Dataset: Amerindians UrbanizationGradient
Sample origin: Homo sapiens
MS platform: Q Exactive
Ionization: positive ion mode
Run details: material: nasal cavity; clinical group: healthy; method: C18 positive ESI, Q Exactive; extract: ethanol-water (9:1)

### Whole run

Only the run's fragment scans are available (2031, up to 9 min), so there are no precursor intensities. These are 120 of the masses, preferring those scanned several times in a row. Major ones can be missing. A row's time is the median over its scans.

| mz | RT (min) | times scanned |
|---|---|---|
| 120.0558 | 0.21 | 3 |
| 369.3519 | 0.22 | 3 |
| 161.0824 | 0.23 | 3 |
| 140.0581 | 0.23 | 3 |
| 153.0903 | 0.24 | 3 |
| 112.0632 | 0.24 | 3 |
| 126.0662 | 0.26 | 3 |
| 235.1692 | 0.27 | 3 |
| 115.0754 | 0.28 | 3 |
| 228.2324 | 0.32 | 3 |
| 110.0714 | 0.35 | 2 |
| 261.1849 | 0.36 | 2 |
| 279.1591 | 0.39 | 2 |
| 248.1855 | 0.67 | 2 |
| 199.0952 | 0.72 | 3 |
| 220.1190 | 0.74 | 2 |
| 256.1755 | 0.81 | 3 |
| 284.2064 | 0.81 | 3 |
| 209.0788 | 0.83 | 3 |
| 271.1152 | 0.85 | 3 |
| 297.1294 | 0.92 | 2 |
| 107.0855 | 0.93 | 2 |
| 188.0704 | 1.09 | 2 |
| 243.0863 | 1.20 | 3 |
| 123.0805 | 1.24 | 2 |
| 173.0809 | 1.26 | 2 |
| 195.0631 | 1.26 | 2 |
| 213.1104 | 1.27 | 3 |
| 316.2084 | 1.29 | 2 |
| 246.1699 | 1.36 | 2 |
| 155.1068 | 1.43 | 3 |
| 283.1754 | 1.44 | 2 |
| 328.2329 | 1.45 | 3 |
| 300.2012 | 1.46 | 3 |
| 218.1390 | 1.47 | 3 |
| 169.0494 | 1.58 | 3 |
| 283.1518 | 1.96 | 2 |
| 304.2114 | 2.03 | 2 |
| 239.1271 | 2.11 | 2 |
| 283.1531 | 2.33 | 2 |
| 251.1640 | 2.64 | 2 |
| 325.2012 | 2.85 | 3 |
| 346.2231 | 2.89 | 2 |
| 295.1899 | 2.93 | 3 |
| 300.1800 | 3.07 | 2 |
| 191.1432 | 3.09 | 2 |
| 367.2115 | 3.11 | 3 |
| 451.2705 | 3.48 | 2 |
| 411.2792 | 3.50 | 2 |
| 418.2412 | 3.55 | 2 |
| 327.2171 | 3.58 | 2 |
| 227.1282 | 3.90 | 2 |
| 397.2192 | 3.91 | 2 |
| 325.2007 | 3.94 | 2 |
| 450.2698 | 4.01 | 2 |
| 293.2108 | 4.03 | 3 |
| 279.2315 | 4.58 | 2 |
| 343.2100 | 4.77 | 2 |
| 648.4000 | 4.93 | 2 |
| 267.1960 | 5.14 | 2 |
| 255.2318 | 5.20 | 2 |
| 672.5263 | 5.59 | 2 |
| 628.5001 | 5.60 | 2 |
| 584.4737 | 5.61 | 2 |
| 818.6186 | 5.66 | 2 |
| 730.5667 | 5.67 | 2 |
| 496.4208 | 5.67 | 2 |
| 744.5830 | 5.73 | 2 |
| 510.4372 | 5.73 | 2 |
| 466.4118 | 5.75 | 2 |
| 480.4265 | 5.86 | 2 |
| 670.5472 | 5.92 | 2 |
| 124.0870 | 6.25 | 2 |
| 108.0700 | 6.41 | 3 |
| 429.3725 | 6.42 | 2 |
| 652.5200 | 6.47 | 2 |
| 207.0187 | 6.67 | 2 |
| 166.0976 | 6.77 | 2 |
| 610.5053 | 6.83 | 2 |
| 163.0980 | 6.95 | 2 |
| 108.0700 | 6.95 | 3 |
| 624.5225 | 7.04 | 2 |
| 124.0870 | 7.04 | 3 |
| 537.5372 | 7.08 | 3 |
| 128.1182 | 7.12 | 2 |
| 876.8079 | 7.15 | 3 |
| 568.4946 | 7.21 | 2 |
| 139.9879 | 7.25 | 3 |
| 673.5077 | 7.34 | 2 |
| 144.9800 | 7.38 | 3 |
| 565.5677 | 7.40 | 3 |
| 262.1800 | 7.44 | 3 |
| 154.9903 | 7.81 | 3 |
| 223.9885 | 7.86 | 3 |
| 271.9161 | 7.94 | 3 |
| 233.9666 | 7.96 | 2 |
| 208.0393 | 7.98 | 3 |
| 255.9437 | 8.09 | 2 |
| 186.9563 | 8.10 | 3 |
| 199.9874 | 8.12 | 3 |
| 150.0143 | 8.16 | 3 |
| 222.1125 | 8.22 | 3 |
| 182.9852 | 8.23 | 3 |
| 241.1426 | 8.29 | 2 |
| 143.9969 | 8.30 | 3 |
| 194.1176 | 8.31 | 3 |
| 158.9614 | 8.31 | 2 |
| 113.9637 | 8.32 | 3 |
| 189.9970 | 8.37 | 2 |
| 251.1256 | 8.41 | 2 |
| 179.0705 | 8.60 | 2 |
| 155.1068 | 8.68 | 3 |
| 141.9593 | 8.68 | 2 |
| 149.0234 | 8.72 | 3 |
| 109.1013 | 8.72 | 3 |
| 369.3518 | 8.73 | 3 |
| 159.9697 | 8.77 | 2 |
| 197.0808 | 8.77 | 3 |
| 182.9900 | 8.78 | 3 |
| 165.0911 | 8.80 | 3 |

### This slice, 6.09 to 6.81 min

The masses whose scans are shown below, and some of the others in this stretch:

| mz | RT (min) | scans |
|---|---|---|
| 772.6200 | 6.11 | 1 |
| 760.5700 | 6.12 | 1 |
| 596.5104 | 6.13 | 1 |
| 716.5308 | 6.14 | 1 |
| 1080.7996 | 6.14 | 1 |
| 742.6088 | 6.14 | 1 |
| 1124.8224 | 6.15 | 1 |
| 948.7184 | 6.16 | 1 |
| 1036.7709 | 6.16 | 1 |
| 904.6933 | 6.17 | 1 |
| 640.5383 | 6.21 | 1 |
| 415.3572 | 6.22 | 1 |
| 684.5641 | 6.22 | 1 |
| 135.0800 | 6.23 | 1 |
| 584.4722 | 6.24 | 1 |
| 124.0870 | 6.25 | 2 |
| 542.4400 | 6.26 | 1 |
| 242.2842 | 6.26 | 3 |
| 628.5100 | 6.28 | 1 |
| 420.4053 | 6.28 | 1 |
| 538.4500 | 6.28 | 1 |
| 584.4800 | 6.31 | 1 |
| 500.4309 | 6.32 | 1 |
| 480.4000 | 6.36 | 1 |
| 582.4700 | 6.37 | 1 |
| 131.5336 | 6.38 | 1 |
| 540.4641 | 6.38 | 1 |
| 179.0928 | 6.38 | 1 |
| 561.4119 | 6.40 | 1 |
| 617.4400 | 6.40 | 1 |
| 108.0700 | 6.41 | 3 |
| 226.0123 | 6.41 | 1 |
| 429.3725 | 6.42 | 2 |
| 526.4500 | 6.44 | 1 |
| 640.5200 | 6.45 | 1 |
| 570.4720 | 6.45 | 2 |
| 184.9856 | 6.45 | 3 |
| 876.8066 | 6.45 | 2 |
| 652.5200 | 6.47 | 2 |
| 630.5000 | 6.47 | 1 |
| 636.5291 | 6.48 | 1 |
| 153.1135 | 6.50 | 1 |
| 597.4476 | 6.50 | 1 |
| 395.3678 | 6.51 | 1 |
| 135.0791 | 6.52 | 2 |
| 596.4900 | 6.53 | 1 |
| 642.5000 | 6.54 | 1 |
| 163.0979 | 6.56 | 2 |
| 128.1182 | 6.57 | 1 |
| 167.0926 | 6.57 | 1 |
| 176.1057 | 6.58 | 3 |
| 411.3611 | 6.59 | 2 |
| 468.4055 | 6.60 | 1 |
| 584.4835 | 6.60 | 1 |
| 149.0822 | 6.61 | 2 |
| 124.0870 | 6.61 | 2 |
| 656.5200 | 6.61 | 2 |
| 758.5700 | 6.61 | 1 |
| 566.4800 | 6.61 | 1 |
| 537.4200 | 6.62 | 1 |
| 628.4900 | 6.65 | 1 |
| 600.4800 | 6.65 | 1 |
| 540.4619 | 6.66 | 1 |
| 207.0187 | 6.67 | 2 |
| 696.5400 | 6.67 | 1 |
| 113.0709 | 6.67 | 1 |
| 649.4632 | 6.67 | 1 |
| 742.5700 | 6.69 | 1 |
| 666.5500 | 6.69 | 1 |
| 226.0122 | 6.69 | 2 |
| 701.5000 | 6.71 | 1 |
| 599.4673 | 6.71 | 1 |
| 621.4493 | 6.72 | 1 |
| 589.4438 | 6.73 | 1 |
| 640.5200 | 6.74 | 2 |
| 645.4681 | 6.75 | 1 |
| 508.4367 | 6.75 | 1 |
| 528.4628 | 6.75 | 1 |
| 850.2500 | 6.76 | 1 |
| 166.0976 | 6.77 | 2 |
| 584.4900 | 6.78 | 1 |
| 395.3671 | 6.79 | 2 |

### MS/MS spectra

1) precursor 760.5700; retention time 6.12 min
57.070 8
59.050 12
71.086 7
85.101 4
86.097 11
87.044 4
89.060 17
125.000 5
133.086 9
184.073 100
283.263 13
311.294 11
Small ions: 133.086 C6H13O3+, 89.060 C4H9O2+, 86.097 C5H12N+, 71.086 C5H11+, 59.050 C3H7O+, 57.070 C4H9+. Often a marker: 89.060 (polyethylene glycol unit); isomers are possible.

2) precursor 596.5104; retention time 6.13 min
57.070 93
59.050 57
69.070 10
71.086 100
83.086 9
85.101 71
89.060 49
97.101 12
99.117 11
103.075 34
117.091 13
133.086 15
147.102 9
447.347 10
[M+NH4]+ of C32H66O8; a weak lead is CCCCCCCCCCCCCOCC(C)OCC(C)OCC(C)OCC(C)OCC(C)OCCOCCO or something close to it. (p = 0.51). Class: Organooxygen compounds.
Chance of each structure for C32H66O8 [M+NH4]+:
- CCCCCCCCCCCCCOCC(C)OCC(C)OCC(C)OCC(C)OCC(C)OCCOCCO, p=0.25
- CCCCCCCCCCCCCCOCC(C)OCC(C)OCC(C)OCC(C)OCCOCCOCCO, p=0.03
- something else, p=0.72
Peak formulas, by exact mass:
- 57.070: C4H9+
- 59.050: C3H7O+
- 69.070: C5H9+
- 71.086: C5H11+
- 83.086: C6H11+
- 85.101: C6H13+
- 97.101: C7H13+
- 99.117: C7H15+
- 103.075: C5H11O2+
- 117.091: C6H13O2+
- 147.102: C7H15O3+

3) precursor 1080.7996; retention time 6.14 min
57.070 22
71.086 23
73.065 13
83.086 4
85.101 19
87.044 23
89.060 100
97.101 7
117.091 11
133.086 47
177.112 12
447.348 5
Ion C54H114NO19+, likely [M+NH4]+ of C54H110O19; structure open. (p = 0.86).
Chance of each structure for C54H110O19 [M+NH4]+:
- CCCCCCCCCCCCCCCCCCOCCOCCOCCOCCOCCOCCOCCOCCOCCOCCOCCOCCOCCOCCOCCOCCOCCOCCO, p=0.48
- something else, p=0.52
Peak formulas, by exact mass:
- 57.070: C4H9+
- 71.086: C5H11+
- 73.065: C4H9O+
- 83.086: C6H11+
- 85.101: C6H13+
- 87.044: C4H7O2+
- 89.060: C4H9O2+
- 97.101: C7H13+
- 117.091: C6H13O2+
- 133.086: C6H13O3+
- 177.112: C8H17O4+
- 447.348: C28H47O4+

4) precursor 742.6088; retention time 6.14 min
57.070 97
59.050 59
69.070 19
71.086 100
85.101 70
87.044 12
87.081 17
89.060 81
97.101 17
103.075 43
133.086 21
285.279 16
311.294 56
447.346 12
[M+NH4]+ of C39H80O11; a weak lead is CCCCCCCCCCCCCOCC(C)OCC(C)OCC(C)OCC(C)OCC(C)OCC(C)OCCOCCOCCOCCO or something close to it. (p = 0.50). Class: Organooxygen compounds.
Chance of each structure for C39H80O11 [M+NH4]+:
- CCCCCCCCCCCCCOCC(C)OCC(C)OCC(C)OCC(C)OCC(C)OCC(C)OCCOCCOCCOCCO, p=0.23
- CCCCCCCCCCCCCCCOCC(C)OCC(C)OCC(C)OCC(C)OCCOCCOCCOCCOCCOCCO, p=0.07
- CCCCCCCCCCCCCCOCC(C)OCC(C)OCC(C)OCC(C)OCC(C)OCCOCCOCCOCCOCCO, p=0.04
- something else, p=0.66
Peak formulas, by exact mass:
- 57.070: C4H9+
- 59.050: C3H7O+
- 69.070: C5H9+
- 71.086: C5H11+
- 85.101: C6H13+
- 87.044: C4H7O2+
- 87.081: C5H11O+
- 97.101: C7H13+
- 103.075: C5H11O2+
- 285.279: C18H37O2+
- 311.294: C20H39O2+

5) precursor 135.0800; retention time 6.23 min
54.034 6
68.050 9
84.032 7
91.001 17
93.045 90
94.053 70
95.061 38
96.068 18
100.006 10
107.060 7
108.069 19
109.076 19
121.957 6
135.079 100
Composition C9H11O+; not identified further. Possibly formed in the source. Some main peaks are unassigned, so the spectrum may be mixed.

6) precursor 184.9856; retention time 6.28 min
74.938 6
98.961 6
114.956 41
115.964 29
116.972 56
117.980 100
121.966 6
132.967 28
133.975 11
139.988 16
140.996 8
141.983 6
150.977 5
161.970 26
Likely inorganic or metal-containing ion. (p = 0.80)

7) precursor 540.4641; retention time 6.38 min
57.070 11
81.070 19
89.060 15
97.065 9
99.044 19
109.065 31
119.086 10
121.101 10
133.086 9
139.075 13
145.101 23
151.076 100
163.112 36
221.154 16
Tentative composition C32H62NO5+. This ion alone may not settle the call. (p = 0.54).
Peak formulas, by exact mass:
- 57.070: C4H9+
- 81.070: C6H9+
- 97.065: C6H9O+
- 99.044: C5H7O2+
- 109.065: C7H9O+
- 119.086: C9H11+
- 139.075: C8H11O2+
- 145.101: C11H13+
- 151.076: C9H11O2+
- 163.112: C11H15O+
- 221.154: C14H21O2+

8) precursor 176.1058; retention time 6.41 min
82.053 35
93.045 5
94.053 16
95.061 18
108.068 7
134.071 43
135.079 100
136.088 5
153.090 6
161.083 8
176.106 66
Small ions: 134.071 C7H8N3+.

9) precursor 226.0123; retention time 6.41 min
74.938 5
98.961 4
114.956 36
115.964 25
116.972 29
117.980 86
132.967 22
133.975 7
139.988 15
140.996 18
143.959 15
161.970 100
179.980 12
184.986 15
Likely inorganic or metal-containing ion. (p = 0.80)

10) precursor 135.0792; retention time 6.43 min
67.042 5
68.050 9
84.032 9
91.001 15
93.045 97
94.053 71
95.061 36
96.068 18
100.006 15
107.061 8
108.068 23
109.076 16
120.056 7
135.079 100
Neutral losses: HCN to 108.068. Small ions: 120.056 C6H6N3+, 107.061 C6H7N2+, 95.061 C5H7N2+, 93.045 C5H5N2+, 68.050 C4H6N+.

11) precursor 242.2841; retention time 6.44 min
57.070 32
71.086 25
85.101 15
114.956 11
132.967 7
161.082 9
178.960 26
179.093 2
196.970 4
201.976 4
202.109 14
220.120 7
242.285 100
Composition C16H36N+; not identified further.

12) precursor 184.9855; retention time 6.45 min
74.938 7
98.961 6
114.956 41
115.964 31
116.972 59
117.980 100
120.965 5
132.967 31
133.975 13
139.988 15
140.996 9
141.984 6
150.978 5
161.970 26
Likely inorganic or metal-containing ion. (p = 0.80)

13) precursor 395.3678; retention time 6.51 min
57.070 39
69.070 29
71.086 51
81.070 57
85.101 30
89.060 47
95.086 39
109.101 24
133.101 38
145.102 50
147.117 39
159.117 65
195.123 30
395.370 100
Small ions: 159.117 C12H15+, 147.117 C11H15+, 145.102 C11H13+, 133.101 C10H13+, 109.101 C8H13+, 95.086 C7H11+, 89.060 C4H9O2+, 85.101 C6H13+, 81.070 C6H9+, 71.086 C5H11+, 69.070 C5H9+, 57.070 C4H9+. Often a marker: 89.060 (polyethylene glycol unit); isomers are possible.

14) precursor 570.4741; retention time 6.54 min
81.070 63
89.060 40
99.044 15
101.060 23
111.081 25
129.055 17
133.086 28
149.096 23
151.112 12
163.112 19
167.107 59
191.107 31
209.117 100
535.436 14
Tentative composition C33H64NO6+. This ion alone may not settle the call. (p = 0.71).
Peak formulas, by exact mass:
- 81.070: C6H9+
- 99.044: C5H7O2+
- 101.060: C5H9O2+
- 111.081: C7H11O+
- 129.055: C6H9O3+
- 149.096: C10H13O+
- 151.112: C10H15O+
- 163.112: C11H15O+
- 167.107: C10H15O2+
- 191.107: C12H15O2+
- 209.117: C12H17O3+
- 535.436: C33H59O5+ loss of H2O + NH3

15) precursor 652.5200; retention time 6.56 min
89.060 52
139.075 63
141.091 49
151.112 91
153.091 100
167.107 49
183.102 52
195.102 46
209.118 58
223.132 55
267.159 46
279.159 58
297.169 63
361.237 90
Small ions: 141.091 C8H13O2+, 89.060 C4H9O2+. Often a marker: 89.060 (polyethylene glycol unit); isomers are possible.

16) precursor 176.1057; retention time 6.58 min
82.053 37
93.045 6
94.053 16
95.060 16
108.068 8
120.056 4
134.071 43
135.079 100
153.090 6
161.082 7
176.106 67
Tentative composition C9H15NNaO+. This ion alone may not settle the call.

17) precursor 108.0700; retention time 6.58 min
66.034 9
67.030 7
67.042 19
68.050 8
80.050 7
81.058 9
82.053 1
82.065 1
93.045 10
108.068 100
Small ions: 93.045 C5H5N2+, 80.050 C5H6N+, 68.050 C4H6N+, 67.030 C3H3N2+, 66.034 C4H4N+.

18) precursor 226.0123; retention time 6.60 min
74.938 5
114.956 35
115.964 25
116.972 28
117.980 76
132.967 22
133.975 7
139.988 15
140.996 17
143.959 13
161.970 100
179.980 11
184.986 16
Likely inorganic or metal-containing ion. (p = 0.80)

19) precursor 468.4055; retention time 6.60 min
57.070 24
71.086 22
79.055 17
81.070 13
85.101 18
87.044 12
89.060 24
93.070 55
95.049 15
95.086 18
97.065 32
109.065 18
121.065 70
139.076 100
Small ions: 121.065 C8H9O+, 109.065 C7H9O+, 97.065 C6H9O+, 95.086 C7H11+, 93.070 C7H9+, 89.060 C4H9O2+, 87.044 C4H7O2+, 85.101 C6H13+, 81.070 C6H9+, 79.055 C6H7+, 71.086 C5H11+, 57.070 C4H9+. Often a marker: 89.060 (polyethylene glycol unit); isomers are possible.

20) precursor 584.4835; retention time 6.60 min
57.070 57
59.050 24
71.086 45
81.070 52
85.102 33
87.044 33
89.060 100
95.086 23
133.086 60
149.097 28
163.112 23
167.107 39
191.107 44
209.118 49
Small ions: 149.097 C10H13O+, 133.086 C6H13O3+, 95.086 C7H11+, 89.060 C4H9O2+, 87.044 C4H7O2+, 85.102 C6H13+, 81.070 C6H9+, 71.086 C5H11+, 59.050 C3H7O+, 57.070 C4H9+. Often a marker: 133.086 (polyethylene glycol unit), 89.060 (polyethylene glycol unit); isomers are possible.

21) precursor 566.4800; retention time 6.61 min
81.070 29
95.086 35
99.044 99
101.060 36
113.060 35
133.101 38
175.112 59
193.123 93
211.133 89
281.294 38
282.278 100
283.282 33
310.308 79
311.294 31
Small ions: 133.101 C10H13+, 113.060 C6H9O2+, 101.060 C5H9O2+, 95.086 C7H11+, 81.070 C6H9+.

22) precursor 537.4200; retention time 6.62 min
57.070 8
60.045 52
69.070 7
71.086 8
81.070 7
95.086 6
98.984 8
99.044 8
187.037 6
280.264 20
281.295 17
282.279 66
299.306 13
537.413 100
Small ions: 99.044 C5H7O2+, 95.086 C7H11+, 81.070 C6H9+, 71.086 C5H11+, 69.070 C5H9+, 60.045 C2H6NO+, 57.070 C4H9+.

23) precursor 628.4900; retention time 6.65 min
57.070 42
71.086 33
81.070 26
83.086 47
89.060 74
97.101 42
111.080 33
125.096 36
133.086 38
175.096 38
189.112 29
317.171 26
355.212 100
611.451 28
Small ions: 133.086 C6H13O3+, 97.101 C7H13+, 89.060 C4H9O2+, 83.086 C6H11+, 81.070 C6H9+, 71.086 C5H11+, 57.070 C4H9+. Often a marker: 133.086 (polyethylene glycol unit), 89.060 (polyethylene glycol unit); isomers are possible.

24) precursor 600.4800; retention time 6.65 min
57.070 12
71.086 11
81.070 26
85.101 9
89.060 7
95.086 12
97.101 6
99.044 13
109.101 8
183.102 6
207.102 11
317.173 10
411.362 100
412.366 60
Tentative composition C34H66NO7+. A better scan would help confirm this.

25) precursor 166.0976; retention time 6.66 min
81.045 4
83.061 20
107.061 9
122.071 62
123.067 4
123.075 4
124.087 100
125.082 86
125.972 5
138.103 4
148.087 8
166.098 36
Ion C8H12N3O+, likely [M+H]+ of C8H11N3O; structure open. (p = 0.88).
Chance of each structure for C8H11N3O [M+H]+:
- N-[(2-methylpyrimidin-4-yl)methyl]acetamide, CC(=O)NCc1ccnc(C)n1, p=0.05
- CC(=O)Cc1cnc(C)nc1N (in silico), p=0.05
- Cc1ncc(CCC=O)c(N)n1 (in silico), p=0.03
- something else, p=0.87
Peak formulas, by exact mass:
- 81.045: C4H5N2+ loss of C4H7NO
- 83.061: C4H7N2+ loss of C4H5NO
- 107.061: C6H7N2+ loss of C2H5NO
- 122.071: C6H8N3+ loss of C2H4O
- 124.087: C6H10N3+ loss of C2H2O
- 138.103: C7H12N3+ loss of CO
- 148.087: C8H10N3+ loss of H2O
- 166.098: C8H12N3O+ (precursor)

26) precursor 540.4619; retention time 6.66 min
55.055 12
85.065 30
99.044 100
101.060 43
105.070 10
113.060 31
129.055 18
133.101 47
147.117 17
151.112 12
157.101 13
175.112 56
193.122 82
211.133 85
Tentative composition C32H62NO5+. (p = 0.58).
Peak formulas, by exact mass:
- 55.055: C4H7+
- 85.065: C5H9O+
- 99.044: C5H7O2+
- 101.060: C5H9O2+
- 105.070: C8H9+
- 113.060: C6H9O2+
- 129.055: C6H9O3+
- 133.101: C10H13+
- 147.117: C11H15+
- 151.112: C10H15O+
- 157.101: C12H13+
- 175.112: C12H15O+
- 193.122: C12H17O2+
- 211.133: C12H19O3+

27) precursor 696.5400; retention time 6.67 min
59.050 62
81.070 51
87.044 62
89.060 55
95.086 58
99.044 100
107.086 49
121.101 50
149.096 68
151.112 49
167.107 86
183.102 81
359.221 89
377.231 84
Tentative formulas, best first: C40H74NO8+, score 0.79. The first would be C40H73NO8 as [M+H]+. Under C40H74NO8+: assigned product ions: 377.231 C22H33O5+, 359.221 C22H31O4+, 183.102 C10H15O3+, 167.107 C10H15O2+, 151.112 C10H15O+, 149.096 C10H13O+, 107.086 C8H11+, 99.044 C5H7O2+, 95.086 C7H11+, 87.044 C4H7O2+, 81.070 C6H9+, 59.050 C3H7O+.

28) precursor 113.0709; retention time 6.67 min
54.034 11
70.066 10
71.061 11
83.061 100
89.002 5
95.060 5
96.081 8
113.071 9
Ion C5H9N2O+, likely [M+H]+ of C5H8N2O; structure open. (p = 0.78).
Peak formulas, by exact mass:
- 54.034: C3H4N+ loss of C2H5NO
- 70.066: C4H8N+ loss of HNCO
- 71.061: C3H7N2+ loss of C2H2O
- 83.061: C4H7N2+ loss of CH2O
- 95.060: C5H7N2+ loss of H2O
- 113.071: C5H9N2O+ (precursor)

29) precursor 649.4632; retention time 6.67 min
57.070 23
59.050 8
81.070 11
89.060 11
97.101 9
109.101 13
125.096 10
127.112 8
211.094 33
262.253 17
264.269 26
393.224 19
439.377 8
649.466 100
Tentative composition C36H66NaO8+.
Peak formulas, by exact mass:
- 57.070: C4H9+
- 59.050: C3H7O+
- 81.070: C6H9+
- 97.101: C7H13+
- 109.101: C8H13+
- 127.112: C8H15O+
- 211.094: C9H16NaO4+
- 393.224: C20H34NaO6+
- 649.466: C36H66NaO8+ (precursor)

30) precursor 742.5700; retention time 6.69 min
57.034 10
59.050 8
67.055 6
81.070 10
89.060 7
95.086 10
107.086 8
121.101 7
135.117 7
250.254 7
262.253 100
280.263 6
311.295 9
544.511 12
Tentative composition C38H80NO12+. The call may need more than this one scan. (p = 0.53).
Peak formulas, by exact mass:
- 57.034: C3H5O+
- 59.050: C3H7O+
- 67.055: C5H7+
- 81.070: C6H9+
- 89.060: C4H9O2+
- 95.086: C7H11+
- 107.086: C8H11+
- 135.117: C10H15+
- 250.254: C17H32N+
- 262.253: C18H32N+
- 280.263: C18H34NO+
- 311.295: C20H39O2+
- 544.511: C36H66NO2+

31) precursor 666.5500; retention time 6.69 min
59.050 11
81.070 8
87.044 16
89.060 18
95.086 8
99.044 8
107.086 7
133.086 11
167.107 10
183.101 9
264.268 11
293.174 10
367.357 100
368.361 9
Small ions: 107.086 C8H11+, 95.086 C7H11+, 89.060 C4H9O2+, 87.044 C4H7O2+, 81.070 C6H9+, 59.050 C3H7O+. Often a marker: 89.060 (polyethylene glycol unit); isomers are possible.

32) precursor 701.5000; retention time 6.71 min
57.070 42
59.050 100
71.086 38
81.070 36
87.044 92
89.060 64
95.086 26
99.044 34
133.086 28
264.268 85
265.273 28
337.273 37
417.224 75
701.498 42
Small ions: 133.086 C6H13O3+, 99.044 C5H7O2+, 95.086 C7H11+, 89.060 C4H9O2+, 87.044 C4H7O2+, 81.070 C6H9+, 71.086 C5H11+, 59.050 C3H7O+, 57.070 C4H9+. Often a marker: 133.086 (polyethylene glycol unit), 89.060 (polyethylene glycol unit); isomers are possible.

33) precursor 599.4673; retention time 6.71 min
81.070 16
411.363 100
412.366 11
Ion C38H63O5+, likely [M+H]+ of C38H62O5; structure open. (p = 0.79). Class: Steroids and steroid derivatives.
Chance of each structure for C38H62O5 [M+H]+:
- CCC(CCC(C)C1CCC2C3C(=O)C=C4CC(OC(=O)CCCCCCCC(=O)O)CCC4(C)C3CCC12C)C(C)C (in silico), p=0.13
- CCCCCCCCCCCCC=CC12C(=O)OC3(C)OC4(C)OC(=O)C(=CC1CCCCCCCCCCCC)C4C32, p=0.06
- something else, p=0.81
Peak formulas, by exact mass:
- 81.070: C6H9+
- 411.363: C29H47O+ loss of C9H16O4

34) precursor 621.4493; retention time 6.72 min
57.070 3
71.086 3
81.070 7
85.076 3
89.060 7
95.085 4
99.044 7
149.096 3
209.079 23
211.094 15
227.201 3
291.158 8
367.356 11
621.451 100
Elutes with scan 33, and the two masses fit one molecule, C38H62O5, as [M+H]+ there and [M+Na]+ here. So this ion is probably C38H62NaO5+.
Peak formulas, by exact mass:
- 57.070: C4H9+
- 71.086: C5H11+
- 81.070: C6H9+
- 95.085: C7H11+
- 99.044: C5H7O2+
- 149.096: C10H13O+
- 209.079: C9H14NaO4+
- 211.094: C9H16NaO4+
- 227.201: C14H27O2+
- 367.356: C24H47O2+
- 621.451: C38H62NaO5+ (precursor)

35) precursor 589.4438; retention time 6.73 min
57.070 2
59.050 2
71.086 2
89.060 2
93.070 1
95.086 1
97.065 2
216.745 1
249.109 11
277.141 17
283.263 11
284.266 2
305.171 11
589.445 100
Small ions: 97.065 C6H9O+, 95.086 C7H11+, 93.070 C7H9+, 89.060 C4H9O2+, 71.086 C5H11+, 59.050 C3H7O+, 57.070 C4H9+. Tentative formulas, best first: C31H61N2O8+, score 0.14.

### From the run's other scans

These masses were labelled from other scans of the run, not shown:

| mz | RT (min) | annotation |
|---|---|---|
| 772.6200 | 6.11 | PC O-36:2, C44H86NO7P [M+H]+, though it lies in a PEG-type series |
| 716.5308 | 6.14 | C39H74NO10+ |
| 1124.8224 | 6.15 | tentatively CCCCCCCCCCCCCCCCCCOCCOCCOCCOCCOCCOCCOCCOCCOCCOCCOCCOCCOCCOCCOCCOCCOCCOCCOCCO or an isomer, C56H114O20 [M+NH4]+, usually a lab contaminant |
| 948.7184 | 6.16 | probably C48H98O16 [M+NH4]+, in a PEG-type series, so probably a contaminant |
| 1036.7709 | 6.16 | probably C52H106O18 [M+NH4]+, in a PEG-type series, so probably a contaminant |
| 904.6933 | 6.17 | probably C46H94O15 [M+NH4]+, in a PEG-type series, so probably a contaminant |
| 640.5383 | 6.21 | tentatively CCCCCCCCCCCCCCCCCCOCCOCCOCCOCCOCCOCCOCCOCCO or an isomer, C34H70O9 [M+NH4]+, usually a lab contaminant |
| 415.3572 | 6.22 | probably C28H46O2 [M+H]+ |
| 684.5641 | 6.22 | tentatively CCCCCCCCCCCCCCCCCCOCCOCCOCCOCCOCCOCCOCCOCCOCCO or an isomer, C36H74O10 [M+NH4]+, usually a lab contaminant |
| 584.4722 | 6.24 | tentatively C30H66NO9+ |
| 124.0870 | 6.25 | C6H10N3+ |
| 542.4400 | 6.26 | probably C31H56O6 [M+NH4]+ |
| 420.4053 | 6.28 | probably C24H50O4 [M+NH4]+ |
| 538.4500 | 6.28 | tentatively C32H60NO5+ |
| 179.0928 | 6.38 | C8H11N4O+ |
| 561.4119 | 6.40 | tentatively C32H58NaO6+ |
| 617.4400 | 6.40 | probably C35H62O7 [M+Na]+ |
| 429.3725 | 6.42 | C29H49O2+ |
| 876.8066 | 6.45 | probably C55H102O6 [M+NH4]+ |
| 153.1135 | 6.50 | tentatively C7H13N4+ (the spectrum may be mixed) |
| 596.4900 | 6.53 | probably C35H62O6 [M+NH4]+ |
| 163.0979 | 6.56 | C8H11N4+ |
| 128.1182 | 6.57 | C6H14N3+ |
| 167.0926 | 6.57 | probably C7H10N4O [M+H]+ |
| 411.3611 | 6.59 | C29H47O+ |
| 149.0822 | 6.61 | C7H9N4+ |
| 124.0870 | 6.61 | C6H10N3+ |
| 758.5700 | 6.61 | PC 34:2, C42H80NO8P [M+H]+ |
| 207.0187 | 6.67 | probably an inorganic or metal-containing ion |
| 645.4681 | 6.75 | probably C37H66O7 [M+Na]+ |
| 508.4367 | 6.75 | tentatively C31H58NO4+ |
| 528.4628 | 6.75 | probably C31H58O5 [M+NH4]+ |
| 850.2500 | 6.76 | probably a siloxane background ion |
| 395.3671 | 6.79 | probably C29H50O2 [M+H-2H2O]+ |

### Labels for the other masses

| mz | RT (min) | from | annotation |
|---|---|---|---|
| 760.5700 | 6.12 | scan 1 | unassigned |
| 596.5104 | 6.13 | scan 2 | tentatively CCCCCCCCCCCCCOCC(C)OCC(C)OCC(C)OCC(C)OCC(C)OCCOCCO or an isomer, C32H66O8 [M+NH4]+, usually a lab contaminant |
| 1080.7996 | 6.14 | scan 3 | probably C54H110O19 [M+NH4]+, in a PEG-type series, so probably a contaminant |
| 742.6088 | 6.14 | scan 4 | tentatively CCCCCCCCCCCCCOCC(C)OCC(C)OCC(C)OCC(C)OCC(C)OCC(C)OCCOCCOCCOCCO or an isomer, C39H80O11 [M+NH4]+, usually a lab contaminant |
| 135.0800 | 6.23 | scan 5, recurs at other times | probably C9H11O+ (the spectrum may be mixed) (perhaps background, or a peak's tail) |
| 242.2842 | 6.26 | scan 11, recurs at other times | probably C16H36N+ (perhaps background, or a peak's tail) |
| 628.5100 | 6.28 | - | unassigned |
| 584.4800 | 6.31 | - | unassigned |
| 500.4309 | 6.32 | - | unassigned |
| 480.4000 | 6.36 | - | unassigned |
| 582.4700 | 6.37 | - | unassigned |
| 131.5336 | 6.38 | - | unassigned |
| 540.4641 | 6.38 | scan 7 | tentatively C32H62NO5+ |
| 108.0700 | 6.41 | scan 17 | unassigned |
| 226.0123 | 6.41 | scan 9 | probably an inorganic or metal-containing ion |
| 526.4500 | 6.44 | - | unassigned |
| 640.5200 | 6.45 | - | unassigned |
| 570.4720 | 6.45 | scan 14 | tentatively C33H64NO6+ |
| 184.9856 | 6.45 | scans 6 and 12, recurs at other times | probably an inorganic or metal-containing ion (perhaps background, or a peak's tail) |
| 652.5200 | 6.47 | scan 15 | unassigned |
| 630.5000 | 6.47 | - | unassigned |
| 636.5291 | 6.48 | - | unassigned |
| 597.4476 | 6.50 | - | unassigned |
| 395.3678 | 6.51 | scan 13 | unassigned |
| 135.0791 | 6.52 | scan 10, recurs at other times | unassigned (perhaps background, or a peak's tail) |
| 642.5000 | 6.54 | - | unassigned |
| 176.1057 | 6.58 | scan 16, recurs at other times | tentatively C9H15NNaO+ (perhaps background, or a peak's tail) |
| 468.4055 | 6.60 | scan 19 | unassigned |
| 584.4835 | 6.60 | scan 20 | unassigned |
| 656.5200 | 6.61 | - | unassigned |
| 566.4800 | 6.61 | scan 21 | unassigned |
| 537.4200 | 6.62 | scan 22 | unassigned |
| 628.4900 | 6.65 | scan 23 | unassigned |
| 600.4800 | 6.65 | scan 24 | tentatively C34H66NO7+ |
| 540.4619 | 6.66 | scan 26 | tentatively C32H62NO5+ |
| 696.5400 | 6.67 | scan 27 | unassigned |
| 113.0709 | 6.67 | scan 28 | probably C5H8N2O [M+H]+ |
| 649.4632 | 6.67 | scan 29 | tentatively C36H66NaO8+ |
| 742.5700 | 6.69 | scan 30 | tentatively C38H80NO12+ |
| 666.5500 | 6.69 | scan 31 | unassigned |
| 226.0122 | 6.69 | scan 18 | probably an inorganic or metal-containing ion |
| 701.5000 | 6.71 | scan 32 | unassigned |
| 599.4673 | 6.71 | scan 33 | probably C38H62O5 [M+H]+ |
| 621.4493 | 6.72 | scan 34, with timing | probably [M+Na]+ of the molecule that gives 599.4673 (C38H62O5) |
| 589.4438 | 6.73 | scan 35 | unassigned |
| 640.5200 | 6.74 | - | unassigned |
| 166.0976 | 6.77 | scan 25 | probably C8H11N3O [M+H]+ |
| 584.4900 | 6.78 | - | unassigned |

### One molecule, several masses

- At 6.71 min, 2 masses probably come from one molecule, C38H62O5: 599.4673 [M+H]+ and 621.4493 [M+Na]+.